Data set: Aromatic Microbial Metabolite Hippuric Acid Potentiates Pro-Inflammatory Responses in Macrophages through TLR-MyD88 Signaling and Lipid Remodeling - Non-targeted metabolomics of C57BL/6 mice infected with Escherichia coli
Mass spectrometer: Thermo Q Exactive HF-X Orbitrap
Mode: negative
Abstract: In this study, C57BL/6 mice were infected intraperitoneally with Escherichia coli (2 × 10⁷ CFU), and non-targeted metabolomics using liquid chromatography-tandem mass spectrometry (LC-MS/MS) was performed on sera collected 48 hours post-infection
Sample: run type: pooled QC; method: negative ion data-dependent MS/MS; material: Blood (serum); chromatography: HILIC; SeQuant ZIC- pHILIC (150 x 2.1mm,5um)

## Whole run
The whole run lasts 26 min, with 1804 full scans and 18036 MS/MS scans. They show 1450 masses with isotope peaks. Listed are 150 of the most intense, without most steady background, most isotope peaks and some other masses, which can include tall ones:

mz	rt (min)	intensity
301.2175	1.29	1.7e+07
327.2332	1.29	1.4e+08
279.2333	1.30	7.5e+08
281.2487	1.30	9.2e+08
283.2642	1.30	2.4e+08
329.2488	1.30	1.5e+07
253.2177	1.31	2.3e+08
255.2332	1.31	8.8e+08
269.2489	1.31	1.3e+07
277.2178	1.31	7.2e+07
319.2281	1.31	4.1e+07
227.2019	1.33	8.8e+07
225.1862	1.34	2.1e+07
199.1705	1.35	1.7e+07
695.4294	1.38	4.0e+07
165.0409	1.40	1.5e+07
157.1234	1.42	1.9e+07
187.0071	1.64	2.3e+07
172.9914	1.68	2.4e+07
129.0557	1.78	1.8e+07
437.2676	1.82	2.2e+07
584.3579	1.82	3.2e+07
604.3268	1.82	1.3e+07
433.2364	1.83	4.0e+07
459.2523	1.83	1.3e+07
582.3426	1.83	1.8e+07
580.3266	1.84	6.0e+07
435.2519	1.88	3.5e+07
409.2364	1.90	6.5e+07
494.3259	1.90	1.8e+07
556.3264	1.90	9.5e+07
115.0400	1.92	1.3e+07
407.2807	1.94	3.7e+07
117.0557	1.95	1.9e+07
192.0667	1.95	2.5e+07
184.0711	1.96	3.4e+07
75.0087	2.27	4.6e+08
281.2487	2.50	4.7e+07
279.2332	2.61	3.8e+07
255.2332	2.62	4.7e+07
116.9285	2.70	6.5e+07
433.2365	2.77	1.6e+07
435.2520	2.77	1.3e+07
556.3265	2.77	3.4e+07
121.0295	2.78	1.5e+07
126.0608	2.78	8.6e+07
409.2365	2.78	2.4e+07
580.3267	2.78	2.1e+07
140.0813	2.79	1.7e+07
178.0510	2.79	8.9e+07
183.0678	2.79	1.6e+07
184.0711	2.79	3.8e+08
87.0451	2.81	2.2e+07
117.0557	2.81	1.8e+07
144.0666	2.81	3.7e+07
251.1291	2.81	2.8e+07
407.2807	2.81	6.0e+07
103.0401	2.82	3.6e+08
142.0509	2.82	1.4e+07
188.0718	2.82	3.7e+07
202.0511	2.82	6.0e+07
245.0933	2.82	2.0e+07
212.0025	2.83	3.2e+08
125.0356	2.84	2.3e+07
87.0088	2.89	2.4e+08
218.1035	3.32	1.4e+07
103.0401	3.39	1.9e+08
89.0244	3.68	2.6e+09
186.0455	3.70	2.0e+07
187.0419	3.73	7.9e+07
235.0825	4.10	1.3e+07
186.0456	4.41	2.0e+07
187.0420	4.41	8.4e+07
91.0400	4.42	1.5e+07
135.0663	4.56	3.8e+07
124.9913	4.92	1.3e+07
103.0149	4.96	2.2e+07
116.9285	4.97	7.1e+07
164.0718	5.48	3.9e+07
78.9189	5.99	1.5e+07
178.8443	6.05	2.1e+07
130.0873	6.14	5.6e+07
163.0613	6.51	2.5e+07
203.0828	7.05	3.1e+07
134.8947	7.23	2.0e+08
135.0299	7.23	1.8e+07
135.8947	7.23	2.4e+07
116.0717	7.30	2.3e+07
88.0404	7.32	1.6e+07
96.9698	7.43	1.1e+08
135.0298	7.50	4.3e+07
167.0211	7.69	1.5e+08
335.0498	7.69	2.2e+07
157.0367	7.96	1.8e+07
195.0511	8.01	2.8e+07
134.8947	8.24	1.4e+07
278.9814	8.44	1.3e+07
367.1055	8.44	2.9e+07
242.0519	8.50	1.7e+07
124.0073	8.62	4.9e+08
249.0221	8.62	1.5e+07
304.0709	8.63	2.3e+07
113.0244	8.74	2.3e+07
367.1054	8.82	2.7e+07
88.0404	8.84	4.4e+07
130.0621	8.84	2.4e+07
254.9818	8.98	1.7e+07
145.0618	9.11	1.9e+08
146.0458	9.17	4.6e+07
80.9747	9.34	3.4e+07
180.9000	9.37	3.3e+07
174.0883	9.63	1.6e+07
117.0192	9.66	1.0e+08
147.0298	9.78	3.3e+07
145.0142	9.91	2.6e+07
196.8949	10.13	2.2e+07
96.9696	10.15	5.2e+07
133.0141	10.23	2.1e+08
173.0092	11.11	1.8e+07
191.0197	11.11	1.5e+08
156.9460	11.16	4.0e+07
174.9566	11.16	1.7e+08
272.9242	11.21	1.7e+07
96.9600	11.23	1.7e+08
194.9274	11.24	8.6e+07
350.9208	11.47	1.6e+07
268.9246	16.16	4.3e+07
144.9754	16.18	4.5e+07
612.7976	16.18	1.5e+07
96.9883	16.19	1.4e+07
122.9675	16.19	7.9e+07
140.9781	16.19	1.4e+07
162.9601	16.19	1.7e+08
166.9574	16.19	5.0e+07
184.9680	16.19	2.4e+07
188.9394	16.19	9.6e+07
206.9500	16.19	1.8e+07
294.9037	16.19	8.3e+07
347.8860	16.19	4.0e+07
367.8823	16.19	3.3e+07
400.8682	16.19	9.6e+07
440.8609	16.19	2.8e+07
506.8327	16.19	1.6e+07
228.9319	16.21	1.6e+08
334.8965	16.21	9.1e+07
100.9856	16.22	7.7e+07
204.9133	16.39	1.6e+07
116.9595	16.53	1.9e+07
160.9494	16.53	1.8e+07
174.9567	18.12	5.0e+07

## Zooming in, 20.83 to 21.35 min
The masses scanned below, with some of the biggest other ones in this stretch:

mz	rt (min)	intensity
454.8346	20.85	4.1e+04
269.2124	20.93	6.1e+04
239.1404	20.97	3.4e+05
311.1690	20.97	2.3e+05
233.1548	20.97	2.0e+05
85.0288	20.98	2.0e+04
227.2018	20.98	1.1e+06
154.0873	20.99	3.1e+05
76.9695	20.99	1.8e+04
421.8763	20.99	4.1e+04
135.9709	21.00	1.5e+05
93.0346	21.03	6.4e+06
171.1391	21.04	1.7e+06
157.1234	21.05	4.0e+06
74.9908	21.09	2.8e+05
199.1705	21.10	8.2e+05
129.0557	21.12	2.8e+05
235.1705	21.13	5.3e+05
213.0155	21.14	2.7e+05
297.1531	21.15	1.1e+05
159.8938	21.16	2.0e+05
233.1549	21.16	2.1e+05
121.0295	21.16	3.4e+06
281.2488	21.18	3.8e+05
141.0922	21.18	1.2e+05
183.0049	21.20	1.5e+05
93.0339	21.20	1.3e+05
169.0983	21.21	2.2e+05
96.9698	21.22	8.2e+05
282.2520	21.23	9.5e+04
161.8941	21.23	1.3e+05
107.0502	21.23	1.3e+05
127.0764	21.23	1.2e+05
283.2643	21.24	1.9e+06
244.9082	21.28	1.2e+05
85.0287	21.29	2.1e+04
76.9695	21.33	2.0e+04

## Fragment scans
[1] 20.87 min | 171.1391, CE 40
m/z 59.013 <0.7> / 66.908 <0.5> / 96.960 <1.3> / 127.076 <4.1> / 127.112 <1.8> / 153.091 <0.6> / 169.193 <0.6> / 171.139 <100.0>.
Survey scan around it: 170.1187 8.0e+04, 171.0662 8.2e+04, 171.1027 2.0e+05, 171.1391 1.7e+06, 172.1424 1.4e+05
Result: Ion C10H19O2-, likely [M-H]- of C10H20O2; structure open.
Peak assignments: 171.139 C10H19O2- (precursor) | 127.112 C8H15O- | 127.076 C7H11O2- | 59.013 C2H3O2-

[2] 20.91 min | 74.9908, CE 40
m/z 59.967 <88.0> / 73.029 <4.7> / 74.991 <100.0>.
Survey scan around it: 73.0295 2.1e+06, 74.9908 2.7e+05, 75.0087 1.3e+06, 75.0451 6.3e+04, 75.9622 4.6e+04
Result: Ion C2H3OS-, likely [M-H]- of C2H4OS; structure open. The spectrum may be mixed.
Candidates for C2H4OS [M-H]-, with the chance of each: Thioacetic acid, CC(=O)S: 0.49 | none of these: 0.51

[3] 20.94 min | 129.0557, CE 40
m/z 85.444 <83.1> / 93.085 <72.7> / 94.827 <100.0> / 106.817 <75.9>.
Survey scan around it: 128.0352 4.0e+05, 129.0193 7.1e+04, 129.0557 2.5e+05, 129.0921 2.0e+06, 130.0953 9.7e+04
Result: The ion is C6H9O3-. This scan alone may not settle the call. The spectrum may be mixed.

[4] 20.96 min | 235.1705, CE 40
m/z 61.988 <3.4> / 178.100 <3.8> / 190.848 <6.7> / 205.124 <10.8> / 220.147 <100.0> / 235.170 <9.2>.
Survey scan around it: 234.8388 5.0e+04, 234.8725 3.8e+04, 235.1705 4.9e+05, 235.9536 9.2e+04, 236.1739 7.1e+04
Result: Ion C15H23O2-, likely [M-H]- of C15H24O2; structure open. Class: Phenols.
Peak assignments: 235.170 C15H23O2- (precursor) | 220.147 C14H20O2-• | 205.124 C13H17O2-
Candidates for C15H24O2 [M-H]-, with the chance of each: 2,6-di-tert-butyl-4-methoxyphenol, COc1cc(C(C)(C)C)c(O)c(C(C)(C)C)c1: 0.31 | 2,5-Di-tert-butyl-4-methoxyphenol, COc1cc(C(C)(C)C)c(O)cc1C(C)(C)C: 0.16 | none of these: 0.53

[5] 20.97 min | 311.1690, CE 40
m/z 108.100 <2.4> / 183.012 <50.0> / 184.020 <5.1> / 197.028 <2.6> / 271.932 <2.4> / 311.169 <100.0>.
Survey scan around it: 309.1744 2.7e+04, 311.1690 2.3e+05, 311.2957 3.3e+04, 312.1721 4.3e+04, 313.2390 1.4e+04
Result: Ion C17H27O3S-, likely [M-H]- of C17H28O3S; structure open. Class: Benzene and substituted derivatives.
Peak assignments: 311.169 C17H27O3S- (precursor) | 197.028 C9H9O3S- | 184.020 C8H8O3S-• | 183.012 C8H7O3S-
Candidates for C17H28O3S [M-H]-, with the chance of each: 4-undecan-3-ylbenzenesulfonic acid, CCCCCCCCC(CC)c1ccc(S(=O)(=O)O)cc1: 0.13 | 4-undecan-6-ylbenzenesulfonic acid, CCCCCC(CCCCC)c1ccc(S(=O)(=O)O)cc1: 0.11 | C11-LAS, CCCCCCC(CCCC)c1ccc(S(=O)(=O)O)cc1: 0.07 | 4-undecan-2-ylbenzenesulfonic acid, CCCCCCCCCC(C)c1ccc(S(=O)(=O)O)cc1: 0.07 | none of these: 0.62

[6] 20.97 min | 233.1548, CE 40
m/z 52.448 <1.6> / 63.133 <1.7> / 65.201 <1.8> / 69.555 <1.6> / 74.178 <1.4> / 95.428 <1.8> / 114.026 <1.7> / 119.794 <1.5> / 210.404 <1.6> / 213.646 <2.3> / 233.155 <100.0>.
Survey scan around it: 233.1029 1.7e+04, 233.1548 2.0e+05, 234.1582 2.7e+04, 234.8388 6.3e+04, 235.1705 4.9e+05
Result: Ion formula probably C15H21O2-. This scan alone may not settle the call.

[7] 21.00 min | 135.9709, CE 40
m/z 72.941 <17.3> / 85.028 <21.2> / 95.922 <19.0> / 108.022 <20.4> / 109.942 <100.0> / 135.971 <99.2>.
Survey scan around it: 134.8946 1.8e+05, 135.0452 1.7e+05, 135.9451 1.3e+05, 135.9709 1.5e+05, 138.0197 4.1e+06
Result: Reads as inorganic or metal-containing ion. The spectrum may be mixed.

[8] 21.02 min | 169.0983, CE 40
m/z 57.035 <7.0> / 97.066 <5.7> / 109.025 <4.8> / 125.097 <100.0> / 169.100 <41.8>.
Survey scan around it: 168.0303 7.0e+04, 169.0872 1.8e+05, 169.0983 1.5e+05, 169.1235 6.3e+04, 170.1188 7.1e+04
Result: The ion is C8H13N2O2-. The spectrum may be mixed.

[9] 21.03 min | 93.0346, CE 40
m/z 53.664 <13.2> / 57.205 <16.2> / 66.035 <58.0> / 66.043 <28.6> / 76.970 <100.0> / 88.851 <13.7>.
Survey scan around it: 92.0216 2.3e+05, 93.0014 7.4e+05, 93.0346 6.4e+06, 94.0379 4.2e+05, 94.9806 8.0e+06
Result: Ion formula probably C6H5O-. Some main peaks are unassigned, so the spectrum may be mixed.

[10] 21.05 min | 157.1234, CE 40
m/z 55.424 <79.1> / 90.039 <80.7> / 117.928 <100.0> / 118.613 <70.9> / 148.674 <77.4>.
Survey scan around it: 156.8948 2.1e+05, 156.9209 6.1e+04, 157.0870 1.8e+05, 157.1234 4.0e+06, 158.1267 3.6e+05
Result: The ion is C9H17O2-. This scan alone may not settle the call. Some main peaks are unassigned, so the spectrum may be mixed.

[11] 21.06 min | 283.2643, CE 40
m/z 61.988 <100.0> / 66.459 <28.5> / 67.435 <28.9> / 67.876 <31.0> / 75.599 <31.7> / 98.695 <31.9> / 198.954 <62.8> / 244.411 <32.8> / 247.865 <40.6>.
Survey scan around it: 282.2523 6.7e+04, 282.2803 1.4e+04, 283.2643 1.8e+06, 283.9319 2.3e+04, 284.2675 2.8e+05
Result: Ion formula probably C18H35O2-. Some main peaks are unassigned, so the spectrum may be mixed.

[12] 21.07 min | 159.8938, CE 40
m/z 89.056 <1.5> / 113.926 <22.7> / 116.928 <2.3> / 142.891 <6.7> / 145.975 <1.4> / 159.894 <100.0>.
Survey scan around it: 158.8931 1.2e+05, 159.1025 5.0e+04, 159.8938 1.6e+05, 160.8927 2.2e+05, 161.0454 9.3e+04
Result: Reads as inorganic or metal-containing ion.

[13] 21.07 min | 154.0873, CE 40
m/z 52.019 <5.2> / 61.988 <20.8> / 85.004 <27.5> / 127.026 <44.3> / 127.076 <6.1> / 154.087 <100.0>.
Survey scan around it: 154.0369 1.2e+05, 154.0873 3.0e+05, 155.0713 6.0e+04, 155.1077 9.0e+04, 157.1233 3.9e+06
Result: Precursor loses HCN to 127.076. No formula scored well. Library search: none.

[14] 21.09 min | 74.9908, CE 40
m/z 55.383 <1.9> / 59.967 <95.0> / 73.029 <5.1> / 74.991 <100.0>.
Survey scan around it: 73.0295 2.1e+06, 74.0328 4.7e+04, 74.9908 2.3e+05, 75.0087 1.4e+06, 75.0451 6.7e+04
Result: Ion C2H3OS-, likely [M-H]- of C2H4OS; structure open. The spectrum may be mixed.
Candidates for C2H4OS [M-H]-, with the chance of each: Thioacetic acid, CC(=O)S: 0.49 | none of these: 0.51

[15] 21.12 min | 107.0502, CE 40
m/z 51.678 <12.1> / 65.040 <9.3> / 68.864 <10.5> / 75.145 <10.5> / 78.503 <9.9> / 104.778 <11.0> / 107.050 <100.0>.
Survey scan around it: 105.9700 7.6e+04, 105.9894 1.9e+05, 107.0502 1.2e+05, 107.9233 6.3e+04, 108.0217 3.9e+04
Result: Ion formula probably C7H7O-. May be an in-source fragment.

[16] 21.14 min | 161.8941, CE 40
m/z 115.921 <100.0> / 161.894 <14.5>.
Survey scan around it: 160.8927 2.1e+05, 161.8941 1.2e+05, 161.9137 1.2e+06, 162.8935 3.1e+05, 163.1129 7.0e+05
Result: Reads as inorganic or metal-containing ion. The spectrum may be mixed.

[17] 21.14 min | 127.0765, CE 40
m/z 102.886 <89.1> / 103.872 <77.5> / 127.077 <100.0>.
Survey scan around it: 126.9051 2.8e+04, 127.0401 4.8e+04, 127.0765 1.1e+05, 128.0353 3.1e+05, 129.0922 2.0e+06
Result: Ion formula probably C7H11O2-. May be an in-source fragment.

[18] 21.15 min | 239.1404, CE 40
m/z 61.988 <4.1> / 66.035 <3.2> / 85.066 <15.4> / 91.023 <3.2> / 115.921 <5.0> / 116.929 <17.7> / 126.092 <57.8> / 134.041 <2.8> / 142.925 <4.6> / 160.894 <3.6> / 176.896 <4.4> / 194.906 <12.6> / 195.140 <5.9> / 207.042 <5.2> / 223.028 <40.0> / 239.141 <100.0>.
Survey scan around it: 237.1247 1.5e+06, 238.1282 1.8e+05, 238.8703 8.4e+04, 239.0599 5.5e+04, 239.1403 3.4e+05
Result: Ion formula probably C12H19N2O3-.

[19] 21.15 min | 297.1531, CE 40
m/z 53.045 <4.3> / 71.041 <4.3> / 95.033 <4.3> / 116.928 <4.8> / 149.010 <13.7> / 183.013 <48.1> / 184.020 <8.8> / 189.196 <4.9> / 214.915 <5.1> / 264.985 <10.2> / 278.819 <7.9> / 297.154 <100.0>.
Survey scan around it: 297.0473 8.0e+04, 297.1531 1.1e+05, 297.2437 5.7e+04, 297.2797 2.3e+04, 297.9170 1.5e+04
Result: Ion formula probably C16H25O3S-. This spectrum alone may not be enough to confirm it. The spectrum may be mixed.
Peak assignments: 297.154 C16H25O3S- (precursor) | 184.020 C8H8O3S-• | 183.013 C8H7O3S-

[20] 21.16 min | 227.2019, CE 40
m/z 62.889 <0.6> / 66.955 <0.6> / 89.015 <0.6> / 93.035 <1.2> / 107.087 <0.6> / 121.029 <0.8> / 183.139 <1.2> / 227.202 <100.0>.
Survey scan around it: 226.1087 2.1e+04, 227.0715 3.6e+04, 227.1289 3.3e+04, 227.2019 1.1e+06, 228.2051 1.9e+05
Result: Ion C14H27O2-, likely [M-H]- of C14H28O2; structure open.

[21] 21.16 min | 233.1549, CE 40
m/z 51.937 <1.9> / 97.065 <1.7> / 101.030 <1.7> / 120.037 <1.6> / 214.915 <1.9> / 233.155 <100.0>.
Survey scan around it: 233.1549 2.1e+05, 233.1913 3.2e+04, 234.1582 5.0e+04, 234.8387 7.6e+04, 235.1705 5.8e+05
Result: Ion formula probably C15H21O2-. This scan alone may not settle the call.

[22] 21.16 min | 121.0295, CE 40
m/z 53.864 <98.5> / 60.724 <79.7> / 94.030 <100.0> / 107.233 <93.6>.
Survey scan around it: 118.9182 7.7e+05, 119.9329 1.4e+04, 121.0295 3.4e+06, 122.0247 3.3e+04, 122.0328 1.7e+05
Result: The ion is C7H5O2-. May be an in-source fragment. Some main peaks are unassigned, so the spectrum may be mixed.

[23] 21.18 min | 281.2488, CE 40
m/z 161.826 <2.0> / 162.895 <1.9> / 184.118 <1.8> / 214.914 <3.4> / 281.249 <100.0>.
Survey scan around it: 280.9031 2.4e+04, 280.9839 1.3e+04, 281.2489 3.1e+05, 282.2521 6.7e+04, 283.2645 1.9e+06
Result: Ion formula probably C18H33O2-.

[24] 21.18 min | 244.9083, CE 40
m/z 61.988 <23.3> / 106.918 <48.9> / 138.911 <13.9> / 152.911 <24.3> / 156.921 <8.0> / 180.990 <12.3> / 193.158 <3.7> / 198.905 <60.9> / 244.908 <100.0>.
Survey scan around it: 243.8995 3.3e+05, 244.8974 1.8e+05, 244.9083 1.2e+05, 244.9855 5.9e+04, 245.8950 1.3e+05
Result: Reads as inorganic or metal-containing ion. The spectrum may be mixed.

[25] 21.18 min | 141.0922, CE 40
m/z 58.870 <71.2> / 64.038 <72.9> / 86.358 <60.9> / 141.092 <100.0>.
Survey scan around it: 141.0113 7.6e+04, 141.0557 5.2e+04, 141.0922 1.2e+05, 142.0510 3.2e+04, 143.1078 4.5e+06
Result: The ion is C8H13O2-. May be an in-source fragment. Some main peaks are unassigned, so the spectrum may be mixed. The spectrum may be mixed.

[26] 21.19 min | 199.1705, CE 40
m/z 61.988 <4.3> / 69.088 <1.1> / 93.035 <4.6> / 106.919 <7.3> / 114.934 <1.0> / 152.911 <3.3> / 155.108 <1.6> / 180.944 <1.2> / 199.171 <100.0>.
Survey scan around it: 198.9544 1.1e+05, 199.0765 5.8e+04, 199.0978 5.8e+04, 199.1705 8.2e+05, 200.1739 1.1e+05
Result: Ion formula probably C12H23O2-.

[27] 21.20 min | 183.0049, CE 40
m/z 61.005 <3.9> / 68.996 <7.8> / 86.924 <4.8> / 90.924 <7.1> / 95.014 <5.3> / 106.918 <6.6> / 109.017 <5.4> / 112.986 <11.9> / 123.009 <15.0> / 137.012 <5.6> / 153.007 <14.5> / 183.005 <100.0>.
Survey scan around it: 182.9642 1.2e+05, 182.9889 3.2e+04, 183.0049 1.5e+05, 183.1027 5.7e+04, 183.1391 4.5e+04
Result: Ion C6H3N2O5-, likely [M-H]- of C6H4N2O5; structure open. The spectrum may be mixed.

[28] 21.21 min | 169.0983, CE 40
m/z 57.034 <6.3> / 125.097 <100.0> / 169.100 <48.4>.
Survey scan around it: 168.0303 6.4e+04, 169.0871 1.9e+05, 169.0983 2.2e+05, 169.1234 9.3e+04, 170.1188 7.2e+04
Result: The ion is C8H13N2O2-. The spectrum may be mixed.

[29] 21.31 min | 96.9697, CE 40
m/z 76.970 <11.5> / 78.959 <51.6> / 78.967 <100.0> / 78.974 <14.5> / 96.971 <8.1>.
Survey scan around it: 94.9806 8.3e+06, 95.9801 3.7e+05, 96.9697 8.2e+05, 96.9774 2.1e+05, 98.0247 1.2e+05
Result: Reads as inorganic or metal-containing ion.

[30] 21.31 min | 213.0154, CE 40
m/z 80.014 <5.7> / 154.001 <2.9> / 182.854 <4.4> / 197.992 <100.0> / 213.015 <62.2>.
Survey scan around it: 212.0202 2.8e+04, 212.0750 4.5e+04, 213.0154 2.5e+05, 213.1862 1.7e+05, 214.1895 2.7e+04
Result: Ion C7H5N2O6-, likely [M-H]- of C7H6N2O6; structure open. Class: Phenols.
Peak assignments: 213.015 C7H5N2O6- (precursor) | 80.014 C4H2NO-

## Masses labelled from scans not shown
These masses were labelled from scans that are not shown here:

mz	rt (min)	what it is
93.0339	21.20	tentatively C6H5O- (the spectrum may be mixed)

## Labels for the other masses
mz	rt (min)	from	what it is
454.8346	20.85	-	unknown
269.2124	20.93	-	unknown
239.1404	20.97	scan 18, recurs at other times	tentatively C12H19N2O3- (perhaps background, or a peak's tail)
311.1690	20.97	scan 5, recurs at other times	probably C17H28O3S [M-H]- (perhaps background, or a peak's tail)
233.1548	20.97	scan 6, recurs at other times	tentatively C15H21O2- (perhaps background, or a peak's tail)
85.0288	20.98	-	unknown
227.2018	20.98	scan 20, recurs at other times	probably C14H28O2 [M-H]- (perhaps background, or a peak's tail)
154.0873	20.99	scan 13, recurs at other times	unknown (perhaps background, or a peak's tail)
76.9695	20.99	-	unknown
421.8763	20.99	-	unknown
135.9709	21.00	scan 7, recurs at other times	probably an inorganic or metal-containing ion (perhaps background, or a peak's tail)
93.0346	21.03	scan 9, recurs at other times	tentatively C6H5O- (the spectrum may be mixed) (perhaps background, or a peak's tail)
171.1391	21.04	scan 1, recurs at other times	probably C10H20O2 [M-H]- (perhaps background, or a peak's tail)
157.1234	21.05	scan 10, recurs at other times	probably C9H17O2- (the spectrum may be mixed) (perhaps background, or a peak's tail)
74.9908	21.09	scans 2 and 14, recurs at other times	probably C2H4OS [M-H]- (the spectrum may be mixed) (perhaps background, or a peak's tail)
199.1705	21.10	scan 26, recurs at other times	tentatively C12H23O2- (perhaps background, or a peak's tail)
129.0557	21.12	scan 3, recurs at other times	probably C6H9O3- (the spectrum may be mixed) (perhaps background, or a peak's tail)
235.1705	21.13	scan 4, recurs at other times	probably C15H24O2 [M-H]- (perhaps background, or a peak's tail)
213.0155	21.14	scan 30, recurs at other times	probably C7H6N2O6 [M-H]- (perhaps background, or a peak's tail)
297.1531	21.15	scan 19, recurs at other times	tentatively C16H25O3S- (the spectrum may be mixed) (perhaps background, or a peak's tail)
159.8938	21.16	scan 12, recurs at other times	probably an inorganic or metal-containing ion (perhaps background, or a peak's tail)
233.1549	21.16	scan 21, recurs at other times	tentatively C15H21O2- (perhaps background, or a peak's tail)
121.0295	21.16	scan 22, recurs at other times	probably C7H5O2- (the spectrum may be mixed) (perhaps background, or a peak's tail)
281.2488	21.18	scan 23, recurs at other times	tentatively C18H33O2- (perhaps background, or a peak's tail)
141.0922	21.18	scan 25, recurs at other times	probably C8H13O2- (the spectrum may be mixed) (perhaps background, or a peak's tail)
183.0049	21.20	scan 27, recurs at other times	probably C6H4N2O5 [M-H]- (the spectrum may be mixed) (perhaps background, or a peak's tail)
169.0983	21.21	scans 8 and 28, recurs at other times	probably C8H13N2O2- (the spectrum may be mixed) (perhaps background, or a peak's tail)
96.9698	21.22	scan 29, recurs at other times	probably an inorganic or metal-containing ion (perhaps background, or a peak's tail)
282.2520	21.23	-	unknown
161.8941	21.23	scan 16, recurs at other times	probably an inorganic or metal-containing ion (perhaps background, or a peak's tail)
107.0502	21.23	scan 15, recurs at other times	tentatively C7H7O- (perhaps background, or a peak's tail)
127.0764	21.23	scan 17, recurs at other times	tentatively C7H11O2- (perhaps background, or a peak's tail)
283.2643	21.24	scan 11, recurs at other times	tentatively C18H35O2- (the spectrum may be mixed) (perhaps background, or a peak's tail)
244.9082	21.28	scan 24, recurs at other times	probably an inorganic or metal-containing ion (perhaps background, or a peak's tail)
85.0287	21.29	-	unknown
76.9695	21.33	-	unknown